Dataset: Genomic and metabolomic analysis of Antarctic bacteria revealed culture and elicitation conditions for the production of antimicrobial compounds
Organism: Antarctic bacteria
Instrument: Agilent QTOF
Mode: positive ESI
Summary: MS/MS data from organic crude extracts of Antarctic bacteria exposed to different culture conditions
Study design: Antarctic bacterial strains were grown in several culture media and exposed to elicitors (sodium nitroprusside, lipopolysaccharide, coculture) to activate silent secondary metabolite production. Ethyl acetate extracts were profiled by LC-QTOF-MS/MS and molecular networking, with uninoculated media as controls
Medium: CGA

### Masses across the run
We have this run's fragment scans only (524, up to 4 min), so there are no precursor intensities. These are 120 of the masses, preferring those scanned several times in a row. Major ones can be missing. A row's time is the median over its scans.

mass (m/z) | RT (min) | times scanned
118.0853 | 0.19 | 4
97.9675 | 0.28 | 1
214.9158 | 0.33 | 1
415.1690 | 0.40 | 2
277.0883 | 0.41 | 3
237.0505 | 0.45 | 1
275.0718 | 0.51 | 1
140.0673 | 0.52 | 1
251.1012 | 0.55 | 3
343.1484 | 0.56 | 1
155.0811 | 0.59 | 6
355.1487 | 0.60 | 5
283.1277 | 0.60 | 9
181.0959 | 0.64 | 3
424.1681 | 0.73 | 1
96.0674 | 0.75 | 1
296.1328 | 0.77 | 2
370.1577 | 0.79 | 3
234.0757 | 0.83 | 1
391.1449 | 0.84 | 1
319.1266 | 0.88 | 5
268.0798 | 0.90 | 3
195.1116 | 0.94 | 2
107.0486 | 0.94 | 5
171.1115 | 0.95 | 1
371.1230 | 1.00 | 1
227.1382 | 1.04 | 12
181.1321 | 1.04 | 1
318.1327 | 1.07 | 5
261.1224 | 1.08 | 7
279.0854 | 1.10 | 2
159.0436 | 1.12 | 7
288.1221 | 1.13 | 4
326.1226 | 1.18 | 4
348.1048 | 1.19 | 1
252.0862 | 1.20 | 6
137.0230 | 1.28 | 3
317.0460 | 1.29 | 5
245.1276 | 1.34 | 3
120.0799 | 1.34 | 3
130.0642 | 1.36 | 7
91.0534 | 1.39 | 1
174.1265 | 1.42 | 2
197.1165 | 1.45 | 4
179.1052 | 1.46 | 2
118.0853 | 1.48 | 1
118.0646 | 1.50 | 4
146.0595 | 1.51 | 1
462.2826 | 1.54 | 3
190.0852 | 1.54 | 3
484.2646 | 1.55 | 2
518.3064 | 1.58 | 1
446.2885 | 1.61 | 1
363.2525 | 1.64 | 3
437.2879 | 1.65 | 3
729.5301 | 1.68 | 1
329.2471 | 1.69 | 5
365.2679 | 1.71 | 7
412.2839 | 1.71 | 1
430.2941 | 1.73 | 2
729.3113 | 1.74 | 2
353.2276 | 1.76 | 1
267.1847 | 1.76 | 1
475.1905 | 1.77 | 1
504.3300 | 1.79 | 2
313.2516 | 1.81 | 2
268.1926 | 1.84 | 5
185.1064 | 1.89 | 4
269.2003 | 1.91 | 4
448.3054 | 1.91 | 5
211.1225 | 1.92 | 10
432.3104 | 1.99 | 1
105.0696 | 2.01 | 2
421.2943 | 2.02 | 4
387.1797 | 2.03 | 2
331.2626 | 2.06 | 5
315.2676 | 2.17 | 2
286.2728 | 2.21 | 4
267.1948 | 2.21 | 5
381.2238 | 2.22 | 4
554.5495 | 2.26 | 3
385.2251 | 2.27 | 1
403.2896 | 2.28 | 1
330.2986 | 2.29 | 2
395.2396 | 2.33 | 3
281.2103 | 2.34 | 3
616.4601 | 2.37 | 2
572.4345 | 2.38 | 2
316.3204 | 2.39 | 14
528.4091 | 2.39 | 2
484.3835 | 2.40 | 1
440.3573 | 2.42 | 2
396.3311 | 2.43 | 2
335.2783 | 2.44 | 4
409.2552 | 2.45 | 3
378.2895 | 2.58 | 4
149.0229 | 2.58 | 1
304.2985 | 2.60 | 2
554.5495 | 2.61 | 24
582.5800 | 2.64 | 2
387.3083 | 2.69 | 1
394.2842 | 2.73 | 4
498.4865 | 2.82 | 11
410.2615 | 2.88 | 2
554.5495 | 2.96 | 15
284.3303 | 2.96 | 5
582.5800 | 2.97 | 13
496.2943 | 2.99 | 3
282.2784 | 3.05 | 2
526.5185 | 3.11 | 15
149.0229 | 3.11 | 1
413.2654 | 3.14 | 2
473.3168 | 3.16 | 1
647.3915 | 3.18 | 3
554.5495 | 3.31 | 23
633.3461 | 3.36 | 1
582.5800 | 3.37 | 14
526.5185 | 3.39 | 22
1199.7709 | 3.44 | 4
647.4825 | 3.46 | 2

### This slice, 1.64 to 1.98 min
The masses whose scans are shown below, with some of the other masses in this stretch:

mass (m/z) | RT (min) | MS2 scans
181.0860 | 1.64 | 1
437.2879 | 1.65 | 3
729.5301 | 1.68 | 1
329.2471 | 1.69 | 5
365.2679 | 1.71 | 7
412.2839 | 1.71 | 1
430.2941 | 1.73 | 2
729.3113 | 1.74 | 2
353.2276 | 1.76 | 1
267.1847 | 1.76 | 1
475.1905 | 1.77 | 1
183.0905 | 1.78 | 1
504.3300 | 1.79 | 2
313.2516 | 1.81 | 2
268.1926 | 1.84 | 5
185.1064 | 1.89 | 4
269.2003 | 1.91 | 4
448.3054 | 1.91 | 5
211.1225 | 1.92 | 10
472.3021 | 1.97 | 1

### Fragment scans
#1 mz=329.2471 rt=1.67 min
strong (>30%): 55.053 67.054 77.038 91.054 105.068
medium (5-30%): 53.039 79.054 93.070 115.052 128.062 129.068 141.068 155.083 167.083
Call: Assigned ions: 91.054 C7H7+, 77.038 C6H5+. The ion is C22H33O2+.

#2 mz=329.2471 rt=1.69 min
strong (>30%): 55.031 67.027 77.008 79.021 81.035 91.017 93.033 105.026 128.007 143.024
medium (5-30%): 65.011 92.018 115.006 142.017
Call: The ion is C22H33O2+. This scan alone may not settle the call. Some main peaks are unassigned, so the spectrum may be mixed.

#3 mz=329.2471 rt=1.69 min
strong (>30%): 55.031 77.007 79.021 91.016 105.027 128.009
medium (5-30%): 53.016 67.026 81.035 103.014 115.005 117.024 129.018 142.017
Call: The ion is C22H33O2+. This scan alone may not settle the call. Some main peaks are unassigned, so the spectrum may be mixed.

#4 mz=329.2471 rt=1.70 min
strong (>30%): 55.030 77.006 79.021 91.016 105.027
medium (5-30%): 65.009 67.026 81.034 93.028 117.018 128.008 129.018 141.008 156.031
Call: The ion is C22H33O2+. This scan alone may not settle the call. Some main peaks are unassigned, so the spectrum may be mixed.

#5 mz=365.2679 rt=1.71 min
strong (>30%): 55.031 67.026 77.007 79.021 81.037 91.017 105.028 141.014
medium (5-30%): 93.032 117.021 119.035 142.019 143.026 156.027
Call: The ion is C22H37O4+. This scan alone may not settle the call. Some main peaks are unassigned, so the spectrum may be mixed.

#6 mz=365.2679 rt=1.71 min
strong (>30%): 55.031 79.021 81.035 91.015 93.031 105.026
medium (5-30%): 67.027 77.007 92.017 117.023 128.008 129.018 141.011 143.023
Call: The ion is C22H37O4+. This scan alone may not settle the call. Some main peaks are unassigned, so the spectrum may be mixed.

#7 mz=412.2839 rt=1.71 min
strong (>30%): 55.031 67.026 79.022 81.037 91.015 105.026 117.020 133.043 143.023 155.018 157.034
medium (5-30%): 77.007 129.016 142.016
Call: Best ion formula, uncertain: C26H38NO3+. Another ion of the same compound would help confirm this. Some main peaks are unassigned, so the spectrum may be mixed.

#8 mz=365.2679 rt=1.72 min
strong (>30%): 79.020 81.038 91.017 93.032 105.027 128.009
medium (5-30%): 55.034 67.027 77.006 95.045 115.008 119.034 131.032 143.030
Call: The ion is C22H37O4+. This scan alone may not settle the call. Some main peaks are unassigned, so the spectrum may be mixed.

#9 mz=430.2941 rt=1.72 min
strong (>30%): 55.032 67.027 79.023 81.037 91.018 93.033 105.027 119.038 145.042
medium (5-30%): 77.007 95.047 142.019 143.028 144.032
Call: Best ion formula, uncertain: C26H40NO4+. This scan alone may not settle the call. Some main peaks are unassigned, so the spectrum may be mixed.

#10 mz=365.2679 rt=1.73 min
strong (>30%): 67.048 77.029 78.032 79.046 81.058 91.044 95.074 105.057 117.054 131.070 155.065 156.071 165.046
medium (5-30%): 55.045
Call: The ion is C22H37O4+. This scan alone may not settle the call. Some main peaks are unassigned, so the spectrum may be mixed.

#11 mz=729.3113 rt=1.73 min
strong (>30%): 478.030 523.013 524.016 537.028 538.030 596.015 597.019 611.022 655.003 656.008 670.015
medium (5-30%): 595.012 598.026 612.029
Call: Best ion formula, uncertain: C34H45N6O12+. This scan alone may not settle the call. Some main peaks are unassigned, so the spectrum may be mixed.

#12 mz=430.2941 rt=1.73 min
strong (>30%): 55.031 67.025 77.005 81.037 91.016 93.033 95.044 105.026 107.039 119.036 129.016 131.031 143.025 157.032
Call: Best ion formula, uncertain: C26H40NO4+. This scan alone may not settle the call. Some main peaks are unassigned, so the spectrum may be mixed.

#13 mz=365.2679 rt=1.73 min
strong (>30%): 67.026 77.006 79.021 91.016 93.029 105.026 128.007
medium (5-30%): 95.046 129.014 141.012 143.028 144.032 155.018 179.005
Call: The ion is C22H37O4+. This scan alone may not settle the call. Some main peaks are unassigned, so the spectrum may be mixed.

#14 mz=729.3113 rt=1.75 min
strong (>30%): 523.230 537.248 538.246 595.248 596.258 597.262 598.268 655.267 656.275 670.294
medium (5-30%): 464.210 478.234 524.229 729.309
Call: Ion C34H45N6O12+, likely [M+H]+ of C34H44N6O12; structure open. This scan alone may not settle the call.
Ranked candidates for C34H44N6O12 [M+H]+: Cc1c2oc3c(C)ccc(C(=O)NC(C(=O)NC(C(=O)O)C(C)C)C(C)O)c3nc-2c(C(=O)NC(C(=O)NC(C(=O)O)C(C)C)C(C)O)c(N)c1=O (35%); other (65%)

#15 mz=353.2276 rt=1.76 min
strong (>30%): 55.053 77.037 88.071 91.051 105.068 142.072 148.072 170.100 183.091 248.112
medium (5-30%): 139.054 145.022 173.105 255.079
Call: Best ion formula, uncertain: C20H33O5+. This scan alone may not settle the call. Some main peaks are unassigned, so the spectrum may be mixed.

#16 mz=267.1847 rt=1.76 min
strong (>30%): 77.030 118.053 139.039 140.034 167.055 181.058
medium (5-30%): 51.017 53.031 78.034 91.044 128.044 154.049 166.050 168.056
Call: The ion is C18H23N2+. This scan alone may not settle the call. Some main peaks are unassigned, so the spectrum may be mixed.

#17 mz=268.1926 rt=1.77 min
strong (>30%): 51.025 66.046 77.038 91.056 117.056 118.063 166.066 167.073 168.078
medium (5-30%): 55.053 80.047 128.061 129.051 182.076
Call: Low-mass fragments fit 55.053 C4H7+.

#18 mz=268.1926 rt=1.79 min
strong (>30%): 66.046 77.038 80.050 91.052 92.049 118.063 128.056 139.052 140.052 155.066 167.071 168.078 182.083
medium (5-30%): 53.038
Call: Low-mass fragments fit 80.050 C5H6N+.

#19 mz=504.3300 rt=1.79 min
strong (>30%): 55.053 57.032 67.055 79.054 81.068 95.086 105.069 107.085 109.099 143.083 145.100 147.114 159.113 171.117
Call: Ion C29H46NO6+, likely [M+H]+ of C29H45NO6; structure open.

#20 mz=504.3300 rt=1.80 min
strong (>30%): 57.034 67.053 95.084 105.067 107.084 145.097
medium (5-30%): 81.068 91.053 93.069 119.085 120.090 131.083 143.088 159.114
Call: Best ion formula, uncertain: C29H46NO6+. Some main peaks are unassigned, so the spectrum may be mixed.

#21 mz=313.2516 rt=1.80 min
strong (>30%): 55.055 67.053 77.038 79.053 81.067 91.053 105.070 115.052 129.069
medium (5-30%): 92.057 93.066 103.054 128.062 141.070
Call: Assigned product ions: 129.069 C10H9+, 105.070 C8H9+, 91.053 C7H7+, 77.038 C6H5+, 67.053 C5H7+, 55.055 C4H7+. Ion C22H33O+, likely [M+H]+ of C22H32O; structure open.

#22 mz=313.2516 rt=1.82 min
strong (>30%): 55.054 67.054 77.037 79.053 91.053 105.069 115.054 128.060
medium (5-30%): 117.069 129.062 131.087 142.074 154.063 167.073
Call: Ion C22H33O+, likely [M+H]+ of C22H32O; structure open.

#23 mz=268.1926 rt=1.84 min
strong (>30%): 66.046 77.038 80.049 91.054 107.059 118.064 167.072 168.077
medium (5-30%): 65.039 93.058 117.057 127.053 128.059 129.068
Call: Low-mass fragments fit 77.038 C6H5+, 65.039 C5H5+.

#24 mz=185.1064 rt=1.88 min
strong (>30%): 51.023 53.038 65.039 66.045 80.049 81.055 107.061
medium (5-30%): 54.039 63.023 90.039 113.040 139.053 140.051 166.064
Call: Assigned ions: 80.049 C5H6N+, 65.039 C5H5+. Ion C12H13N2+, likely [M+H]+ of C12H12N2; structure open.

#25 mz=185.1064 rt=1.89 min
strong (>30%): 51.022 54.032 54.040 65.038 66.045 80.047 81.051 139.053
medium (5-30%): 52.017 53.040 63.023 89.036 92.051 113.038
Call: Assigned product ions: 139.053 C11H7+, 65.038 C5H5+, 63.023 C5H3+, 54.032 C3H4N+, 53.040 C4H5+, 51.022 C4H3+. Ion C12H13N2+, likely [M+H]+ of C12H12N2; structure open.

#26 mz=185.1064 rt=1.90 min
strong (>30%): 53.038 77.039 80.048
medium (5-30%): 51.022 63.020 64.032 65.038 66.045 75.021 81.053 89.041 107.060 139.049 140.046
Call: Ion C12H13N2+, likely [M+H]+ of C12H12N2; structure open.

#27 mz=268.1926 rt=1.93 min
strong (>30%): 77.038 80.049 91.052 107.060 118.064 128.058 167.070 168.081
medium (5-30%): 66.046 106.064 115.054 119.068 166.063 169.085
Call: No annotation.

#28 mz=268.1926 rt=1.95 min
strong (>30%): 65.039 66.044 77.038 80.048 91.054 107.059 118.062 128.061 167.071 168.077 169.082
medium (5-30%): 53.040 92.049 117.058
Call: Low-mass fragments fit 92.049 C6H6N+, 65.039 C5H5+, 53.040 C4H5+.

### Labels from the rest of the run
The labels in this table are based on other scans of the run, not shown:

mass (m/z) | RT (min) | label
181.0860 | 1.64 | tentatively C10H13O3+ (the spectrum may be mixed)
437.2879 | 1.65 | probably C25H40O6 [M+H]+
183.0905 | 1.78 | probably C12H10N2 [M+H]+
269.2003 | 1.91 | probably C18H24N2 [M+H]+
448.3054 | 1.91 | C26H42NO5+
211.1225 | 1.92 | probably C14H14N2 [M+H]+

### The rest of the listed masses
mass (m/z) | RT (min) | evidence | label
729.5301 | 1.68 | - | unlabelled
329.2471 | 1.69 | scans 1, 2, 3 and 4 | C22H33O2+
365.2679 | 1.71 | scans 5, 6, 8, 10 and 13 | probably C22H37O4+ (the spectrum may be mixed)
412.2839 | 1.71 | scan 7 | tentatively C26H38NO3+ (the spectrum may be mixed)
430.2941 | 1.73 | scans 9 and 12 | tentatively C26H40NO4+ (the spectrum may be mixed)
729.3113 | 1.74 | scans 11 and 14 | probably C34H44N6O12 [M+H]+
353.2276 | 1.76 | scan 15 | tentatively C20H33O5+ (the spectrum may be mixed)
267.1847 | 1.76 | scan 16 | probably C18H23N2+ (the spectrum may be mixed)
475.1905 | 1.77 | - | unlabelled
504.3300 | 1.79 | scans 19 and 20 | probably C29H45NO6 [M+H]+
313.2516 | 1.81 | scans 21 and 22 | probably C22H32O [M+H]+
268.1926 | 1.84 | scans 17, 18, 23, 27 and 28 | unlabelled
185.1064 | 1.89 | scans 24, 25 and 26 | probably C12H12N2 [M+H]+
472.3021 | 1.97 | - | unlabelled